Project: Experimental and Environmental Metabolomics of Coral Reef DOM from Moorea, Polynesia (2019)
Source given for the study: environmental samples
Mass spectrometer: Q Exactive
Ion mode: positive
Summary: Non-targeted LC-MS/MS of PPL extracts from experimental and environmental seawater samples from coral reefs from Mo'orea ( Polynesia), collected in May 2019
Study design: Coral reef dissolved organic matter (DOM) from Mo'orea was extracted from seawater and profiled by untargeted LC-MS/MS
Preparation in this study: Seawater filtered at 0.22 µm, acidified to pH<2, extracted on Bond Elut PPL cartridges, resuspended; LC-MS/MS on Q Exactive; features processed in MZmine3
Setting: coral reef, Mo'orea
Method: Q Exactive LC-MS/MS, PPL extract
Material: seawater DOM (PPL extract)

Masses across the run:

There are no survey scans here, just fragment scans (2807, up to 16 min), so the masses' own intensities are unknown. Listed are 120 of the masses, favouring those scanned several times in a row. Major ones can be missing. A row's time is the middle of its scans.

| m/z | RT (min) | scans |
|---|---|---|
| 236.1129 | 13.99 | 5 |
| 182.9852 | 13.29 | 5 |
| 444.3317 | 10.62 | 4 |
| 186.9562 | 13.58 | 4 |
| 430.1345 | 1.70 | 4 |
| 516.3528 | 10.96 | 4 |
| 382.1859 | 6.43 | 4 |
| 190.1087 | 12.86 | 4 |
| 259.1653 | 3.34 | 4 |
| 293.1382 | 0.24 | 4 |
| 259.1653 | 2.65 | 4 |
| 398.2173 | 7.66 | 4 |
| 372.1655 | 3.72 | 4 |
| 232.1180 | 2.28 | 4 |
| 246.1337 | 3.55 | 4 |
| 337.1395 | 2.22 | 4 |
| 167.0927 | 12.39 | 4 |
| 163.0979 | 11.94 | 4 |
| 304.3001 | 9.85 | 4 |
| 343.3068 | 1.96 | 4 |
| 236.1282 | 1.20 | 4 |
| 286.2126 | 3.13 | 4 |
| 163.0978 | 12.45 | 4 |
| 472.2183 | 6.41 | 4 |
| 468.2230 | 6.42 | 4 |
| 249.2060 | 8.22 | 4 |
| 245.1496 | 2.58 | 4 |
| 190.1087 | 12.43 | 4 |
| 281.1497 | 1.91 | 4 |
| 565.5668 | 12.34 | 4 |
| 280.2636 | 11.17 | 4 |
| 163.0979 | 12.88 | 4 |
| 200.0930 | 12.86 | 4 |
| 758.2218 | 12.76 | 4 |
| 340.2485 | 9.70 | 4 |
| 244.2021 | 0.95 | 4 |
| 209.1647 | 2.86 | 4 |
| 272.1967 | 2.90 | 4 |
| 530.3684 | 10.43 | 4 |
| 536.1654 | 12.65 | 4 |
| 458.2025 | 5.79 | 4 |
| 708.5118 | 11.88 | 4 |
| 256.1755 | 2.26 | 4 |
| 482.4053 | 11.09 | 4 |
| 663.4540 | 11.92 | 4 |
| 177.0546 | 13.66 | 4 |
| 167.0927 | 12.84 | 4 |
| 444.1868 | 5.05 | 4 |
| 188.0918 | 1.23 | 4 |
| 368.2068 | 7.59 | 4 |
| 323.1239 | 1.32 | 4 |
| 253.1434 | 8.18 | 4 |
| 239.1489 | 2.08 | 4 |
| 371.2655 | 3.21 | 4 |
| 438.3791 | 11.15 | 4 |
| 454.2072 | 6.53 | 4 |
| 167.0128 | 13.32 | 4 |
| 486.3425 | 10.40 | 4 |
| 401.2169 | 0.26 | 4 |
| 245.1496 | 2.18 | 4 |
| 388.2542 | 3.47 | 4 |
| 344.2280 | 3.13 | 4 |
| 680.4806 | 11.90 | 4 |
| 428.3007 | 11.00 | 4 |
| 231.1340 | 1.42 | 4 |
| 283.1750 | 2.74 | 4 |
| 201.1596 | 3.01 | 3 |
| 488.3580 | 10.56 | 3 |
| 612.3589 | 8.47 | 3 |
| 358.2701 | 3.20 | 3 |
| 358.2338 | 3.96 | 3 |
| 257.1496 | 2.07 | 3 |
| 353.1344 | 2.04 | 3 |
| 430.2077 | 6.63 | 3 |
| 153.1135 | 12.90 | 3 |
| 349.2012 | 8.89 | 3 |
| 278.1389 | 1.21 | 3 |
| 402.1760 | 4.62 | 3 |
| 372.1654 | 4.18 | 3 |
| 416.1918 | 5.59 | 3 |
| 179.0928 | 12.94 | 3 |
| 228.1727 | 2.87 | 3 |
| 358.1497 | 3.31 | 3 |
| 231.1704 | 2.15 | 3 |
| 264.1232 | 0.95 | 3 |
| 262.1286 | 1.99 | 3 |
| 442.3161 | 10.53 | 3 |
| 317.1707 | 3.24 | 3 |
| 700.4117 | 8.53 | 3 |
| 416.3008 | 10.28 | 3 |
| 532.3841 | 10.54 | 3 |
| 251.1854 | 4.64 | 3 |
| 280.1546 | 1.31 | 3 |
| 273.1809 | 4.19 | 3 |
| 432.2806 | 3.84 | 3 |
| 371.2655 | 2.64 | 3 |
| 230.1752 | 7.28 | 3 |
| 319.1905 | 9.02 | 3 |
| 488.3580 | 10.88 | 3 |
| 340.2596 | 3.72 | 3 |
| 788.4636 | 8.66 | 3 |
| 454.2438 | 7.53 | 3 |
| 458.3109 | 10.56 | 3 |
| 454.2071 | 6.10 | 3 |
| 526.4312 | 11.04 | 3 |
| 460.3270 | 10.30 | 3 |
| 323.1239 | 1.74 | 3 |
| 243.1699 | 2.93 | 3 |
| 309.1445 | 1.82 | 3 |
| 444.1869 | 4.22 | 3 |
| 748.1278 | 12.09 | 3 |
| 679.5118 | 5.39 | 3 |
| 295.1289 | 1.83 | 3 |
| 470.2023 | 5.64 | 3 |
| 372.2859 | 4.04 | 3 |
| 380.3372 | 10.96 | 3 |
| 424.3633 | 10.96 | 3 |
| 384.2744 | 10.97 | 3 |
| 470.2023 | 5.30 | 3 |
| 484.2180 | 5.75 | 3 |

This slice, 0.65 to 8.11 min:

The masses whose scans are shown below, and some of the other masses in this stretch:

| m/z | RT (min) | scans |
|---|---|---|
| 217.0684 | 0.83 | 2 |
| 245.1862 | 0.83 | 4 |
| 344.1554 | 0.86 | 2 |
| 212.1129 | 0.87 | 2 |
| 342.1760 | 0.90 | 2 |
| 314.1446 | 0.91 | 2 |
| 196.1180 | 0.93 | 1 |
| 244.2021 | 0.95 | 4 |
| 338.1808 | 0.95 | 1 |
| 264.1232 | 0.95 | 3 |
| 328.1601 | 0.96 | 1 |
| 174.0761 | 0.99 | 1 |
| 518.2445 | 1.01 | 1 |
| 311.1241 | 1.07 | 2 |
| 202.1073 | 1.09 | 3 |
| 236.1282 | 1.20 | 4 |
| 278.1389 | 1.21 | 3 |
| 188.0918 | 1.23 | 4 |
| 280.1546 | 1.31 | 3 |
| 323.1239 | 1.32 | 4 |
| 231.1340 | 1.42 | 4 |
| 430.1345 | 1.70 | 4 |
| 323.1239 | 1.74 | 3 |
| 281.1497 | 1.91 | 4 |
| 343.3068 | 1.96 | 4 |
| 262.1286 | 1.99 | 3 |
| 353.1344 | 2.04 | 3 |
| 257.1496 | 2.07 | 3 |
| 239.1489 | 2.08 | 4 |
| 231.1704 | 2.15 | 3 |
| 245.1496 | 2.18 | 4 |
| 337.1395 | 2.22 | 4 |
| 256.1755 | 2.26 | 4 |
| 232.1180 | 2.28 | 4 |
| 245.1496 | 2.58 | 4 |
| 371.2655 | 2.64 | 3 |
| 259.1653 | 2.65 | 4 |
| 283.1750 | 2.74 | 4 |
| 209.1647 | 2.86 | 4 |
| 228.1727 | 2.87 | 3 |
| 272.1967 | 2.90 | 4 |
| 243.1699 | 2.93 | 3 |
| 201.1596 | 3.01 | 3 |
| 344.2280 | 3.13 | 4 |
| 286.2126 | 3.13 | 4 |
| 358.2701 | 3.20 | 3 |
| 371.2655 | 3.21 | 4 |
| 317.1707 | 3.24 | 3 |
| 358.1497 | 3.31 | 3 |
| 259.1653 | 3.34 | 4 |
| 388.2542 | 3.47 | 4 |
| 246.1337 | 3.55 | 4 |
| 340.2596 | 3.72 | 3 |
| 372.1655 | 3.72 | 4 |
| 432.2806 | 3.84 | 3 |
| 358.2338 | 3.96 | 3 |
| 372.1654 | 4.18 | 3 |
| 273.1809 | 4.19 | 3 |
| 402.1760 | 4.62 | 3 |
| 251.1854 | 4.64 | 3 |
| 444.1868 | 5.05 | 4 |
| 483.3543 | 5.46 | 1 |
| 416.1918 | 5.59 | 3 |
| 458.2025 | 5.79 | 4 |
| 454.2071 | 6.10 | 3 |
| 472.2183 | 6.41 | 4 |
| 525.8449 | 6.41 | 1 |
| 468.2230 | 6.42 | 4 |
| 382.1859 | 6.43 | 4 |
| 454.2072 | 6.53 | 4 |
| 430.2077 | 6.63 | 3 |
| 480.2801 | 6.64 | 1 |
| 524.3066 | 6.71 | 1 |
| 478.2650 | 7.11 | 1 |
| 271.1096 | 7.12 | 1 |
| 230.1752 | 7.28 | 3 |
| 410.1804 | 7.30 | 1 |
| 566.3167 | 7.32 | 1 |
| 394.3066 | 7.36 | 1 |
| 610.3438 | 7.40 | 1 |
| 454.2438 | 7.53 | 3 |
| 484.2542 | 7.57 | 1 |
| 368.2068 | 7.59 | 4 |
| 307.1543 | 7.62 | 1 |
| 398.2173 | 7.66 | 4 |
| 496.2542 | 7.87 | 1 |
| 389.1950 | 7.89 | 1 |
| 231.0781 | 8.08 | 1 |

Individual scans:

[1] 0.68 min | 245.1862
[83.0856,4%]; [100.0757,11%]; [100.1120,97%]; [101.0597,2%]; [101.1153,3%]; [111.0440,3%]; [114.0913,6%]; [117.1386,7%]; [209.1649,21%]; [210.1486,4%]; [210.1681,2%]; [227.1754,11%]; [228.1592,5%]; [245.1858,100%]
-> The ion is C12H25N2O3+. Estimated probability 1.00.
Peak formulas, by exact mass:
  83.0856 = C6H11+
  100.0757 = C5H10NO+
  100.1120 = C6H14N+
  114.0913 = C6H12NO+
  117.1386 = C6H17N2+
  209.1649 = C12H21N2O+ (2 H2O lost)
  210.1486 = C12H20NO2+ (H2O + NH3 lost)
  227.1754 = C12H23N2O2+ (H2O lost)
  228.1592 = C12H22NO3+ (NH3 lost)
  245.1858 = C12H25N2O3+ (precursor)

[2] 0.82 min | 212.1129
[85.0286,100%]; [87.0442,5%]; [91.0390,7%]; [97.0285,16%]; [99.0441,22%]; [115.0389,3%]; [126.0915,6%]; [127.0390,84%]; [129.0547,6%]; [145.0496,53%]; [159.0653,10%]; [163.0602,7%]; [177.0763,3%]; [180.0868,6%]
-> Likely formula C7H14O6 ([M+NH4]+, ion C7H18NO6+). Estimated probability 0.99.
Peak formulas, by exact mass:
  85.0286 = C4H5O2+
  87.0442 = C4H7O2+
  91.0390 = C3H7O3+
  97.0285 = C5H5O2+
  99.0441 = C5H7O2+
  127.0390 = C6H7O3+
  129.0547 = C6H9O3+
  145.0496 = C6H9O4+
  159.0653 = C7H11O4+ (2 H2O + NH3 lost)
  163.0602 = C6H11O5+
  180.0868 = C6H14NO5+ (CH4O lost)

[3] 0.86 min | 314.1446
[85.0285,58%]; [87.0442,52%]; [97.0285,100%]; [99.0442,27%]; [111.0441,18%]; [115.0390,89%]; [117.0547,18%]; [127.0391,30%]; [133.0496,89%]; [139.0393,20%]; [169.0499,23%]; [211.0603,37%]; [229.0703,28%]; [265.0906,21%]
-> Likely formula C11H20O9 ([M+NH4]+, ion C11H24NO9+). Estimated probability 0.97.
Peak formulas, by exact mass:
  85.0285 = C4H5O2+
  87.0442 = C4H7O2+
  97.0285 = C5H5O2+
  99.0442 = C5H7O2+
  111.0441 = C6H7O2+
  115.0390 = C5H7O3+
  117.0547 = C5H9O3+
  127.0391 = C6H7O3+
  133.0496 = C5H9O4+
  139.0393 = C7H7O3+
  169.0499 = C8H9O4+
  211.0603 = C10H11O5+
  229.0703 = C10H13O6+

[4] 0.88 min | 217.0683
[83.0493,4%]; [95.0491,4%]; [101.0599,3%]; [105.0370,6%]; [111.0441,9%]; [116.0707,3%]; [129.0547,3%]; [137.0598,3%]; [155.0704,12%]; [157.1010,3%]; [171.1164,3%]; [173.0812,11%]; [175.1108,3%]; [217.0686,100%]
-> Appears at about the same time as scan 2, and the two masses fit one molecule, C7H14O6, as [M+NH4]+ there and [M+Na]+ here. The ion is then C7H14NaO6+.

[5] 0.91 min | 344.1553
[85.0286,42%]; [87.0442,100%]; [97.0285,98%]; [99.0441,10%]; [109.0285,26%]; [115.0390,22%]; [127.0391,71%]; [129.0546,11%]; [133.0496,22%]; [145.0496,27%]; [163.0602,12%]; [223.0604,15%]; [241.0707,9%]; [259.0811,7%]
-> Likely formula C12H22O10 ([M+NH4]+, ion C12H26NO10+). Estimated probability 1.00.
Peak formulas, by exact mass:
  85.0286 = C4H5O2+
  87.0442 = C4H7O2+
  97.0285 = C5H5O2+
  99.0441 = C5H7O2+
  109.0285 = C6H5O2+
  115.0390 = C5H7O3+
  127.0391 = C6H7O3+
  129.0546 = C6H9O3+
  133.0496 = C5H9O4+
  145.0496 = C6H9O4+
  163.0602 = C6H11O5+
  241.0707 = C11H13O6+
  259.0811 = C11H15O7+

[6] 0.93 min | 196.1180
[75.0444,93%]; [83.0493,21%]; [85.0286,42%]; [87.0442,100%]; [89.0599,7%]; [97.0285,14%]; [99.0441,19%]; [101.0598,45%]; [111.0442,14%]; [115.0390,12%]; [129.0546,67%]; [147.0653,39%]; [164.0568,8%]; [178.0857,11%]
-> The ion is C7H18NO5+. Estimated probability 1.00.
Peak formulas, by exact mass:
  75.0444 = C3H7O2+
  83.0493 = C5H7O+
  85.0286 = C4H5O2+
  87.0442 = C4H7O2+
  89.0599 = C4H9O2+
  97.0285 = C5H5O2+
  99.0441 = C5H7O2+
  101.0598 = C5H9O2+
  111.0442 = C6H7O2+
  115.0390 = C5H7O3+
  129.0546 = C6H9O3+
  147.0653 = C6H11O4+

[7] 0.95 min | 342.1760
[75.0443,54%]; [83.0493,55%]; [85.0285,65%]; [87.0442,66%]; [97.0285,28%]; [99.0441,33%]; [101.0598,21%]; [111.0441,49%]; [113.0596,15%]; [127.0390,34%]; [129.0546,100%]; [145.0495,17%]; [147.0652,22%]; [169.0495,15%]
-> Likely formula C13H24O9 ([M+NH4]+, ion C13H28NO9+). Estimated probability 0.99.
Peak formulas, by exact mass:
  75.0443 = C3H7O2+
  83.0493 = C5H7O+
  85.0285 = C4H5O2+
  87.0442 = C4H7O2+
  97.0285 = C5H5O2+
  99.0441 = C5H7O2+
  101.0598 = C5H9O2+
  111.0441 = C6H7O2+
  113.0596 = C6H9O2+
  127.0390 = C6H7O3+
  129.0546 = C6H9O3+
  145.0495 = C6H9O4+
  147.0652 = C6H11O4+
  169.0495 = C8H9O4+

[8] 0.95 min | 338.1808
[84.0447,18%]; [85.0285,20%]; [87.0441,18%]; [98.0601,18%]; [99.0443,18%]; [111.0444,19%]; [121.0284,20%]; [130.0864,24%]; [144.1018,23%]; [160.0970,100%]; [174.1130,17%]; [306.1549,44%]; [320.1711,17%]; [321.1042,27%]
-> The ion is C14H28NO8+. Estimated probability 1.00. Likely class: Organooxygen compounds.
Peak formulas, by exact mass:
  84.0447 = C4H6NO+
  85.0285 = C4H5O2+
  87.0441 = C4H7O2+
  98.0601 = C5H8NO+
  99.0443 = C5H7O2+
  111.0444 = C6H7O2+
  121.0284 = C7H5O2+
  130.0864 = C6H12NO2+
  144.1018 = C7H14NO2+
  160.0970 = C7H14NO3+
  174.1130 = C8H16NO3+
  306.1549 = C13H24NO7+ (CH4O lost)
  320.1711 = C14H26NO7+ (H2O lost)

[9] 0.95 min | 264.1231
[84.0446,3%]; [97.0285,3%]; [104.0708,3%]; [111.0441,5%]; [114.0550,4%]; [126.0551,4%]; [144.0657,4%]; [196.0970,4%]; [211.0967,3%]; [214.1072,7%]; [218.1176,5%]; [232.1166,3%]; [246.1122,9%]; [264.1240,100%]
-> The ion is C14H18NO4+. Estimated probability 0.97.
Peak formulas, by exact mass:
  84.0446 = C4H6NO+
  97.0285 = C5H5O2+
  104.0708 = C4H10NO2+
  111.0441 = C6H7O2+
  114.0550 = C5H8NO2+
  126.0551 = C6H8NO2+
  144.0657 = C6H10NO3+
  196.0970 = C10H14NO3+ (C4H4O lost)
  211.0967 = C11H15O4+ (C3H3N lost)
  214.1072 = C10H16NO4+ (C4H2 lost)
  218.1176 = C13H16NO2+ (CH2O2 lost)
  246.1122 = C14H16NO3+ (H2O lost)
  264.1240 = C14H18NO4+ (precursor)

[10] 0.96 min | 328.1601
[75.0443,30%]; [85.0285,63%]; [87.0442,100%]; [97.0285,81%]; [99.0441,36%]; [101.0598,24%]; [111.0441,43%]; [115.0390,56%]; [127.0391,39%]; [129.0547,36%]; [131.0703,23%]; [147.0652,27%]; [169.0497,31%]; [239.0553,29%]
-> Likely formula C12H22O9 ([M+NH4]+, ion C12H26NO9+). Estimated probability 0.97.
Peak formulas, by exact mass:
  75.0443 = C3H7O2+
  85.0285 = C4H5O2+
  87.0442 = C4H7O2+
  97.0285 = C5H5O2+
  99.0441 = C5H7O2+
  101.0598 = C5H9O2+
  111.0441 = C6H7O2+
  115.0390 = C5H7O3+
  127.0391 = C6H7O3+
  129.0547 = C6H9O3+
  131.0703 = C6H11O3+
  147.0652 = C6H11O4+
  169.0497 = C8H9O4+

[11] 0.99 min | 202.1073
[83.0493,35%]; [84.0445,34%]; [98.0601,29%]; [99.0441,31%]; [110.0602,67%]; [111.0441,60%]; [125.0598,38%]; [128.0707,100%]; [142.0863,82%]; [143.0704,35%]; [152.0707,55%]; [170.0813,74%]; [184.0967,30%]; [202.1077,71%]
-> The ion is C9H16NO4+. Estimated probability 1.00.
Peak formulas, by exact mass:
  83.0493 = C5H7O+
  84.0445 = C4H6NO+
  98.0601 = C5H8NO+
  99.0441 = C5H7O2+
  110.0602 = C6H8NO+ (C3H8O3 lost)
  111.0441 = C6H7O2+ (C3H9NO2 lost)
  125.0598 = C7H9O2+ (C2H7NO2 lost)
  128.0707 = C6H10NO2+ (C3H6O2 lost)
  142.0863 = C7H12NO2+ (C2H4O2 lost)
  143.0704 = C7H11O3+ (C2H5NO lost)
  152.0707 = C8H10NO2+
  170.0813 = C8H12NO3+ (CH4O lost)
  184.0967 = C9H14NO3+ (H2O lost)
  202.1077 = C9H16NO4+ (precursor)

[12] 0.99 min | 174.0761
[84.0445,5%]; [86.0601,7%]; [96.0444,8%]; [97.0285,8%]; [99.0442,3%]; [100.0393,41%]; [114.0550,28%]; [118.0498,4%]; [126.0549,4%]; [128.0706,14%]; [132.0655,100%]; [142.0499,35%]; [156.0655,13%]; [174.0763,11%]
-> Likely formula C7H11NO4 ([M+H]+, ion C7H12NO4+). Estimated probability 0.91.
Peak formulas, by exact mass:
  84.0445 = C4H6NO+ (C3H6O3 lost)
  86.0601 = C4H8NO+ (C3H4O3 lost)
  96.0444 = C5H6NO+ (C2H6O3 lost)
  97.0285 = C5H5O2+ (C2H7NO2 lost)
  100.0393 = C4H6NO2+ (C3H6O2 lost)
  114.0550 = C5H8NO2+ (C2H4O2 lost)
  126.0549 = C6H8NO2+ (CH4O2 lost)
  128.0706 = C6H10NO2+ (CH2O2 lost)
  132.0655 = C5H10NO3+ (C2H2O lost)
  142.0499 = C6H8NO3+ (CH4O lost)
  156.0655 = C7H10NO3+ (H2O lost)
  174.0763 = C7H12NO4+ (precursor)

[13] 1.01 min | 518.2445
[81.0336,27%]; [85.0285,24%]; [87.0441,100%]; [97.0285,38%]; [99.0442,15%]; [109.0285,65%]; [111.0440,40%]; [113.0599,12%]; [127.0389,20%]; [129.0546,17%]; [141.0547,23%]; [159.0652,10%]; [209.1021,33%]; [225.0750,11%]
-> Likely formula C20H36O14 ([M+NH4]+, ion C20H40NO14+). Estimated probability 0.98. Likely class: Organooxygen compounds.
Peak formulas, by exact mass:
  81.0336 = C5H5O+
  85.0285 = C4H5O2+
  87.0441 = C4H7O2+
  97.0285 = C5H5O2+
  99.0442 = C5H7O2+
  109.0285 = C6H5O2+
  111.0440 = C6H7O2+
  113.0599 = C6H9O2+
  127.0389 = C6H7O3+
  129.0546 = C6H9O3+
  141.0547 = C7H9O3+
  159.0652 = C7H11O4+
  209.1021 = C8H17O6+
  225.0750 = C11H13O5+

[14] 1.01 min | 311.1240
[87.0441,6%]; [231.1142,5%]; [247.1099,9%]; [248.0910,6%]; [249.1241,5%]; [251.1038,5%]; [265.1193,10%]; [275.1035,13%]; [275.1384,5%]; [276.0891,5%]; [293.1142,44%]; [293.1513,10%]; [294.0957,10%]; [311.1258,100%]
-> Likely formula C14H18N2O6 ([M+H]+, ion C14H19N2O6+). Estimated probability 0.85.
Peak formulas, by exact mass:
  87.0441 = C4H7O2+
  248.0910 = C13H14NO4+ (CH5NO2 lost)
  249.1241 = C13H17N2O3+ (CH2O3 lost)
  251.1038 = C12H15N2O4+ (C2H4O2 lost)
  265.1193 = C13H17N2O4+ (CH2O2 lost)
  275.1035 = C14H15N2O4+ (2 H2O lost)
  293.1142 = C14H17N2O5+ (H2O lost)
  311.1258 = C14H19N2O6+ (precursor)

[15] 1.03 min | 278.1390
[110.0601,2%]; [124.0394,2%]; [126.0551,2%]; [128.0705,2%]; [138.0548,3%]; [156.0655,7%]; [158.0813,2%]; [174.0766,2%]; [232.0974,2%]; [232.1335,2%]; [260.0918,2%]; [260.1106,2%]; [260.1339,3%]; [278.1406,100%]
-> Mass differences fit CH2O2 to 232.1335, C2H6O to 232.0974. Small ions: 158.0813 C7H12NO3+, 156.0655 C7H10NO3+, 138.0548 C7H8NO2+, 128.0705 C6H10NO2+, 126.0551 C6H8NO2+, 124.0394 C6H6NO2+, 110.0601 C6H8NO+.

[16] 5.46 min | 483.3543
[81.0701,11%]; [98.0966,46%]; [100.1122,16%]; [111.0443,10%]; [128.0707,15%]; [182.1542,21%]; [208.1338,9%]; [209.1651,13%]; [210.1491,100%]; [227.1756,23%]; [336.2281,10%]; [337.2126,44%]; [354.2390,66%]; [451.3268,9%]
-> Likely formula C25H46N4O5 ([M+H]+, ion C25H47N4O5+). Estimated probability 0.87.
Peak formulas, by exact mass:
  81.0701 = C6H9+
  98.0966 = C6H12N+
  100.1122 = C6H14N+
  111.0443 = C6H7O2+
  128.0707 = C6H10NO2+
  182.1542 = C11H20NO+
  208.1338 = C12H18NO2+
  209.1651 = C12H21N2O+
  210.1491 = C12H20NO2+
  227.1756 = C12H23N2O2+
  336.2281 = C18H30N3O3+
  337.2126 = C18H29N2O4+
  354.2390 = C18H32N3O4+
  451.3268 = C24H43N4O4+ (CH4O lost)

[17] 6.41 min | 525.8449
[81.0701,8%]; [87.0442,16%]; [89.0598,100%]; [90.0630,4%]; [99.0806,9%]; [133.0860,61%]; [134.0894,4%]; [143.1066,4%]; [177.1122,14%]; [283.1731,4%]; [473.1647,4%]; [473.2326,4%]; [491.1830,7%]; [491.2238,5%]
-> Small ions: 133.0860 C6H13O3+, 99.0806 C6H11O+, 89.0598 C4H9O2+, 87.0442 C4H7O2+, 81.0701 C6H9+.

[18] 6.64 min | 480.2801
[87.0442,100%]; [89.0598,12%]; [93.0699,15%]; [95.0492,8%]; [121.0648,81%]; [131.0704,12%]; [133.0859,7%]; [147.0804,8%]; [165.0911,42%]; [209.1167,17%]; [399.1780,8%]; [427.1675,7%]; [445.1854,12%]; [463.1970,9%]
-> Likely formula C22H38O10 ([M+NH4]+, ion C22H42NO10+). Estimated probability 0.73.
Peak formulas, by exact mass:
  87.0442 = C4H7O2+
  89.0598 = C4H9O2+
  93.0699 = C7H9+
  95.0492 = C6H7O+
  121.0648 = C8H9O+
  131.0704 = C6H11O3+
  133.0859 = C6H13O3+
  147.0804 = C10H11O+
  165.0911 = C10H13O2+
  209.1167 = C12H17O3+

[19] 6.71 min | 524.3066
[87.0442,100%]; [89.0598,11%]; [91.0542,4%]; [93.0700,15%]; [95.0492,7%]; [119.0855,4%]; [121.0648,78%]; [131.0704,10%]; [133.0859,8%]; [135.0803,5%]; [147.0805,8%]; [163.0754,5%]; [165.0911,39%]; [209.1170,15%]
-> Likely formula C24H42O11 ([M+NH4]+, ion C24H46NO11+). Estimated probability 0.82.
Peak formulas, by exact mass:
  87.0442 = C4H7O2+
  89.0598 = C4H9O2+
  91.0542 = C7H7+
  93.0700 = C7H9+
  95.0492 = C6H7O+
  119.0855 = C9H11+
  121.0648 = C8H9O+
  131.0704 = C6H11O3+
  133.0859 = C6H13O3+
  135.0803 = C9H11O+
  147.0805 = C10H11O+
  163.0754 = C10H11O2+
  165.0911 = C10H13O2+
  209.1170 = C12H17O3+

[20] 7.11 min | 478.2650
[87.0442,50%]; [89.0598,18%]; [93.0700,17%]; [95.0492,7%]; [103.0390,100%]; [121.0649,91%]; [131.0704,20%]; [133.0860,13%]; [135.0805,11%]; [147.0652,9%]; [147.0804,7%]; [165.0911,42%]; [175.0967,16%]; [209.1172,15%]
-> [M+NH4]+ of C22H36O10; best candidate, uncertain: O=C(O)COCCOCCOCCOCCOCCOCCOCCOc1ccccc1. Estimated probability 0.53.
Structure candidates for C22H36O10 [M+NH4]+, most likely first:
  O=C(O)COCCOCCOCCOCCOCCOCCOCCOc1ccccc1 (0.53)
  none of these (0.47)
Peak formulas, by exact mass:
  87.0442 = C4H7O2+
  89.0598 = C4H9O2+
  93.0700 = C7H9+
  95.0492 = C6H7O+
  103.0390 = C4H7O3+
  121.0649 = C8H9O+
  131.0704 = C6H11O3+
  133.0860 = C6H13O3+
  135.0805 = C9H11O+
  147.0652 = C6H11O4+
  147.0804 = C10H11O+
  165.0911 = C10H13O2+
  175.0967 = C8H15O4+
  209.1172 = C12H17O3+

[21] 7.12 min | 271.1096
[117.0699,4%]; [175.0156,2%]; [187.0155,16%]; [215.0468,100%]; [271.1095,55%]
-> Likely formula C13H19O4P ([M+H]+, ion C13H20O4P+). Estimated probability 0.86.
Peak formulas, by exact mass:
  187.0155 = C7H8O4P+ (C6H12 lost)
  215.0468 = C9H12O4P+ (C4H8 lost)
  271.1095 = C13H20O4P+ (precursor)

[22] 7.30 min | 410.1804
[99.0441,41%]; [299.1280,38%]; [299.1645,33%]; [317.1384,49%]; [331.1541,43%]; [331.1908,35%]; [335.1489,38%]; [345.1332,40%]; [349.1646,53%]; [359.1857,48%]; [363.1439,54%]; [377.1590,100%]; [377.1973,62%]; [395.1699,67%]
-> Likely calcium adduct ion: CaC15H31N4O5Na+. Estimated probability 0.66.

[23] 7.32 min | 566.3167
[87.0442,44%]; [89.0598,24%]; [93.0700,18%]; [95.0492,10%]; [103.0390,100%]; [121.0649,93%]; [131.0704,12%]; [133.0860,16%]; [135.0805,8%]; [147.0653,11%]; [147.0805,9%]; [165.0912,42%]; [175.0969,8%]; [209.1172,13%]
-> [M+NH4]+ of C26H44O12; best candidate, uncertain: O=C(O)COCCOCCOCCOCCOCCOCCOCCOCCOCCOc1ccccc1. Estimated probability 0.56.
Structure candidates for C26H44O12 [M+NH4]+, most likely first:
  O=C(O)COCCOCCOCCOCCOCCOCCOCCOCCOCCOc1ccccc1 (0.56)
  none of these (0.44)
Peak formulas, by exact mass:
  87.0442 = C4H7O2+
  89.0598 = C4H9O2+
  93.0700 = C7H9+
  95.0492 = C6H7O+
  103.0390 = C4H7O3+
  121.0649 = C8H9O+
  131.0704 = C6H11O3+
  133.0860 = C6H13O3+
  135.0805 = C9H11O+
  147.0653 = C6H11O4+
  147.0805 = C10H11O+
  165.0912 = C10H13O2+
  175.0969 = C8H15O4+
  209.1172 = C12H17O3+

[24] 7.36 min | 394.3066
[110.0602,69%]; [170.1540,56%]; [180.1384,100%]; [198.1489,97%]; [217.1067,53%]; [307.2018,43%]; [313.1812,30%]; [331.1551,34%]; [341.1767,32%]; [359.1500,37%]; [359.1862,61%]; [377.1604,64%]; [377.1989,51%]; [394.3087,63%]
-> Tentative formulas, best first: C22H40N3O3+ 0.12. Small ions: 170.1540 C10H20NO+, 110.0602 C6H8NO+.

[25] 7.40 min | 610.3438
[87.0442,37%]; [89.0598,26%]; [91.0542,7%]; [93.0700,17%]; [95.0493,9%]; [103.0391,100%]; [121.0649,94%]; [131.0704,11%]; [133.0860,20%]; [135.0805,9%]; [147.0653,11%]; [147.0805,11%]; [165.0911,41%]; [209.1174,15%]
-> [M+NH4]+ of C28H48O13, probably O=C(O)COCCOCCOCCOCCOCCOCCOCCOCCOCCOCCOc1ccccc1. Estimated probability 0.71.
Structure candidates for C28H48O13 [M+NH4]+, most likely first:
  O=C(O)COCCOCCOCCOCCOCCOCCOCCOCCOCCOCCOc1ccccc1 (0.71)
  none of these (0.29)
Peak formulas, by exact mass:
  87.0442 = C4H7O2+
  89.0598 = C4H9O2+
  91.0542 = C7H7+
  93.0700 = C7H9+
  95.0493 = C6H7O+ (piece *Oc1ccccc1)
  103.0391 = C4H7O3+ (piece *CCOCC(=O)O)
  121.0649 = C8H9O+ (piece *CCOc1ccccc1)
  131.0704 = C6H11O3+
  133.0860 = C6H13O3+
  135.0805 = C9H11O+
  147.0653 = C6H11O4+ (piece *CCOCCOCC(=O)O)
  147.0805 = C10H11O+
  165.0911 = C10H13O2+ (piece *CCOCCOc1ccccc1)
  209.1174 = C12H17O3+ (piece *CCOCCOCCOc1ccccc1)

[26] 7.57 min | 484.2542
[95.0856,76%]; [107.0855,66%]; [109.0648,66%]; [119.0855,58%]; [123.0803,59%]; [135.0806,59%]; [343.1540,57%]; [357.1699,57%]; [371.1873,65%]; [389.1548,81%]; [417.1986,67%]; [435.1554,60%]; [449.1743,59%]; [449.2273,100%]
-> The ion is C24H38NO9+. This scan alone may not settle the call. Estimated probability 0.96.
Peak formulas, by exact mass:
  95.0856 = C7H11+
  107.0855 = C8H11+
  109.0648 = C7H9O+
  119.0855 = C9H11+
  123.0803 = C8H11O+
  135.0806 = C9H11O+
  357.1699 = C21H25O5+
  417.1986 = C19H31NO9+•

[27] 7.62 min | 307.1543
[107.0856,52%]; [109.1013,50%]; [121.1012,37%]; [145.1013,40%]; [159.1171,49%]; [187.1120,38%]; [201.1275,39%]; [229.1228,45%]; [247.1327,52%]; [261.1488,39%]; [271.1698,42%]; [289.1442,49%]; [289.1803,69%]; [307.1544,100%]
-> The ion is C17H23O5+. Estimated probability 1.00.
Peak formulas, by exact mass:
  107.0856 = C8H11+
  109.1013 = C8H13+
  121.1012 = C9H13+
  145.1013 = C11H13+
  159.1171 = C12H15+
  187.1120 = C13H15O+
  201.1275 = C14H17O+
  229.1228 = C15H17O2+ (C2H6O3 lost)
  247.1327 = C15H19O3+ (C2H4O2 lost)
  261.1488 = C16H21O3+ (CH2O2 lost)
  289.1442 = C17H21O4+ (H2O lost)
  307.1544 = C17H23O5+ (precursor)

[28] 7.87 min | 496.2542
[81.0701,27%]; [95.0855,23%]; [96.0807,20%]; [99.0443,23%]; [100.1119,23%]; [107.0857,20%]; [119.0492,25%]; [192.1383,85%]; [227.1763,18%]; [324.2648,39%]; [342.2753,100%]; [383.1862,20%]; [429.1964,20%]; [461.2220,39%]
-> Ion formula probably C25H38NO9+. Estimated probability 0.84.
Peak formulas, by exact mass:
  81.0701 = C6H9+
  95.0855 = C7H11+
  99.0443 = C5H7O2+
  107.0857 = C8H11+
  119.0492 = C8H7O+
  192.1383 = C12H18NO+
  383.1862 = C23H27O5+

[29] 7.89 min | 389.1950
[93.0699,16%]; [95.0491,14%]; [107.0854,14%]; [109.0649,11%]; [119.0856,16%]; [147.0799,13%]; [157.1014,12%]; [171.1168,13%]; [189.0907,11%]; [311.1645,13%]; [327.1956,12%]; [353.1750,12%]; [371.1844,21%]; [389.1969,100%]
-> Ion formula probably C22H29O6+. Estimated probability 0.70.
Peak formulas, by exact mass:
  93.0699 = C7H9+
  95.0491 = C6H7O+
  107.0854 = C8H11+
  109.0649 = C7H9O+
  119.0856 = C9H11+
  147.0799 = C10H11O+
  157.1014 = C12H13+
  171.1168 = C13H15+
  189.0907 = C12H13O2+
  311.1645 = C20H23O3+ (C2H6O3 lost)
  327.1956 = C21H27O3+ (CH2O3 lost)
  353.1750 = C22H25O4+ (2 H2O lost)
  371.1844 = C22H27O5+ (H2O lost)
  389.1969 = C22H29O6+ (precursor)

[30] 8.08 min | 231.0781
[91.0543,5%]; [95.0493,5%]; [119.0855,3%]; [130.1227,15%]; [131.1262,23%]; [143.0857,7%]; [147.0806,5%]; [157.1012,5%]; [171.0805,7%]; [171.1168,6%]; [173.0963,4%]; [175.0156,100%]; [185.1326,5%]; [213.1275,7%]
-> Mass differences fit C4H8 to 175.0156. Small ions: 143.0857 C11H11+, 91.0543 C7H7+.

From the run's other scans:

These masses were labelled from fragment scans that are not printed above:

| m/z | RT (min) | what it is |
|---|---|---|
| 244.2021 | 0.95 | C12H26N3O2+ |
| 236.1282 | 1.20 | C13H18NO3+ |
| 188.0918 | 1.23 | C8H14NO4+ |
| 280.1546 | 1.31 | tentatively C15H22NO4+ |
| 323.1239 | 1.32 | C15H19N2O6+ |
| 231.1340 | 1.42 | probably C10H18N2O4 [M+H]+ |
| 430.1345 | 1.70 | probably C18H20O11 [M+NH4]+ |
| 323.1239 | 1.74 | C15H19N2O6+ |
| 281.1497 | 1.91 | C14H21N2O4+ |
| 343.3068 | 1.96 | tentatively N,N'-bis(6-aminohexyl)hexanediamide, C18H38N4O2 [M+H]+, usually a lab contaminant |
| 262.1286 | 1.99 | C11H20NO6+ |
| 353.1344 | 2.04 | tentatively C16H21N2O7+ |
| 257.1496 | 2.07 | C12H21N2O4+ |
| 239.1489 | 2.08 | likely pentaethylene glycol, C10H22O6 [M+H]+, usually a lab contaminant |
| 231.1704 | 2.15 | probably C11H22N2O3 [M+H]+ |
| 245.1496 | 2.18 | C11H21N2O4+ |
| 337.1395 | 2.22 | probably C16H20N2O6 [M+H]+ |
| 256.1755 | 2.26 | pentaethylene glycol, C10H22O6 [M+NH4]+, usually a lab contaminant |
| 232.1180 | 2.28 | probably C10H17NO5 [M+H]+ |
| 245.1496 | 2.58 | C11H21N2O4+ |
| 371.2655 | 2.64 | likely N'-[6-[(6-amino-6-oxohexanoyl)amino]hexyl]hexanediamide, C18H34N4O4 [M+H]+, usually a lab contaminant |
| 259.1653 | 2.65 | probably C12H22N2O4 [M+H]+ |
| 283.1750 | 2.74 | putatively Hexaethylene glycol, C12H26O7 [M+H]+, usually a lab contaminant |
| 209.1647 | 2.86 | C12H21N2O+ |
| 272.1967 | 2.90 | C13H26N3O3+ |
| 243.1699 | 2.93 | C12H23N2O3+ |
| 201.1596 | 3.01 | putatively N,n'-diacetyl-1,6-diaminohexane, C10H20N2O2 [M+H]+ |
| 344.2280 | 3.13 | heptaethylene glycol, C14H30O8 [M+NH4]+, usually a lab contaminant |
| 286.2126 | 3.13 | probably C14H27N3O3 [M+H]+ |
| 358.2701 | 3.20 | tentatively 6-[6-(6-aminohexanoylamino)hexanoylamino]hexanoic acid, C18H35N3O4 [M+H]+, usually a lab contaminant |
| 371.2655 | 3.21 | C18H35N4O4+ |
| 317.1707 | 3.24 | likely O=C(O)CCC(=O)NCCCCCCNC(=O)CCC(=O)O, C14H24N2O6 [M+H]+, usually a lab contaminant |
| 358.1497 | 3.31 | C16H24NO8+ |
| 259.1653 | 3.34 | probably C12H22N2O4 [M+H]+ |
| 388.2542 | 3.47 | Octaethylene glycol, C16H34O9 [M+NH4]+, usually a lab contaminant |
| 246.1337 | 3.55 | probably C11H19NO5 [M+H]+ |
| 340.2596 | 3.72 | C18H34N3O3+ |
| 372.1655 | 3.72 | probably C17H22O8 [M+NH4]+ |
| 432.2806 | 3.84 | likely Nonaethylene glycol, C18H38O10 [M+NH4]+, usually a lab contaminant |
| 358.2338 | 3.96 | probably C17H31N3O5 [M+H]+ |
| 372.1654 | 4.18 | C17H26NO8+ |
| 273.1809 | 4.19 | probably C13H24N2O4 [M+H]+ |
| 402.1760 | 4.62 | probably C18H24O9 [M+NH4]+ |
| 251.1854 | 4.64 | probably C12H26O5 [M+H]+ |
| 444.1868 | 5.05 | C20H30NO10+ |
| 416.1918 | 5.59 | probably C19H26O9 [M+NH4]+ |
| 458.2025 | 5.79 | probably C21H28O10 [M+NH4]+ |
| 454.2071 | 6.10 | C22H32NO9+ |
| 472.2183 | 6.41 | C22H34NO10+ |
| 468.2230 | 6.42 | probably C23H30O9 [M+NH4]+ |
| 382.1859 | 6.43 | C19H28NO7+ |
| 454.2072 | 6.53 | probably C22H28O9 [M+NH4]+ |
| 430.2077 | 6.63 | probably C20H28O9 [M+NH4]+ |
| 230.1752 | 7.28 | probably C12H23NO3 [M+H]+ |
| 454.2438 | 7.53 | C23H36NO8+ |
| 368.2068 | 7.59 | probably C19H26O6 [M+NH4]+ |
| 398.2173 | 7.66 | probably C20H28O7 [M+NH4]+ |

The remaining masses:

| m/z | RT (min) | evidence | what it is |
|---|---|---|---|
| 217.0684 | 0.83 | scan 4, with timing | probably [M+Na]+ of the molecule that gives 212.1129 (C7H14O6) |
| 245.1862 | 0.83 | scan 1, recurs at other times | C12H25N2O3+ (perhaps background, or a peak's tail) |
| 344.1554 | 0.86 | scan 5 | probably C12H22O10 [M+NH4]+ |
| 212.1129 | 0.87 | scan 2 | probably C7H14O6 [M+NH4]+ |
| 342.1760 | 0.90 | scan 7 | probably C13H24O9 [M+NH4]+ |
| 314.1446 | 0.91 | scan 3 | probably C11H20O9 [M+NH4]+ |
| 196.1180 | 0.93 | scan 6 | C7H18NO5+ |
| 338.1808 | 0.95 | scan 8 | C14H28NO8+ |
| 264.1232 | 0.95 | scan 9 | C14H18NO4+ |
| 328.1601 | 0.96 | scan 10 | probably C12H22O9 [M+NH4]+ |
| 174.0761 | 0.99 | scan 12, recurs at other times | probably C7H11NO4 [M+H]+ (perhaps background, or a peak's tail) |
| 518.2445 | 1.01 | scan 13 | probably C20H36O14 [M+NH4]+ |
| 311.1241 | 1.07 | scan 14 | probably C14H18N2O6 [M+H]+ |
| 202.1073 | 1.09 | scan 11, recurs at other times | C9H16NO4+ (perhaps background, or a peak's tail) |
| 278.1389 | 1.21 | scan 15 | unlabelled |
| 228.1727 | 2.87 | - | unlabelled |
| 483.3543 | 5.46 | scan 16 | probably C25H46N4O5 [M+H]+ |
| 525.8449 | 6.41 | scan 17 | unlabelled |
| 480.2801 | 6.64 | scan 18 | probably C22H38O10 [M+NH4]+ |
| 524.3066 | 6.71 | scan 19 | probably C24H42O11 [M+NH4]+ |
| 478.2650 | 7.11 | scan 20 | tentatively O=C(O)COCCOCCOCCOCCOCCOCCOCCOc1ccccc1, C22H36O10 [M+NH4]+, usually a lab contaminant |
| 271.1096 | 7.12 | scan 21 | probably C13H19O4P [M+H]+ |
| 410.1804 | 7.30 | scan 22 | probably a calcium adduct ion |
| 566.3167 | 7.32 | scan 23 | tentatively O=C(O)COCCOCCOCCOCCOCCOCCOCCOCCOCCOc1ccccc1, C26H44O12 [M+NH4]+, usually a lab contaminant |
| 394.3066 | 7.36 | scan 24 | unlabelled |
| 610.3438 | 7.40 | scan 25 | likely O=C(O)COCCOCCOCCOCCOCCOCCOCCOCCOCCOCCOc1ccccc1, C28H48O13 [M+NH4]+, usually a lab contaminant |
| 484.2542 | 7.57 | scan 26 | probably C24H38NO9+ |
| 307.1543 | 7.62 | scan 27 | C17H23O5+ |
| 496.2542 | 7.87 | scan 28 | tentatively C25H38NO9+ |
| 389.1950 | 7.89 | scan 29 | tentatively C22H29O6+ |
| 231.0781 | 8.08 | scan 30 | unlabelled |

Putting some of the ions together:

- At 0.87 min, 2 masses probably come from one molecule, C7H14O6: 212.1129 [M+NH4]+ and 217.0684 [M+Na]+.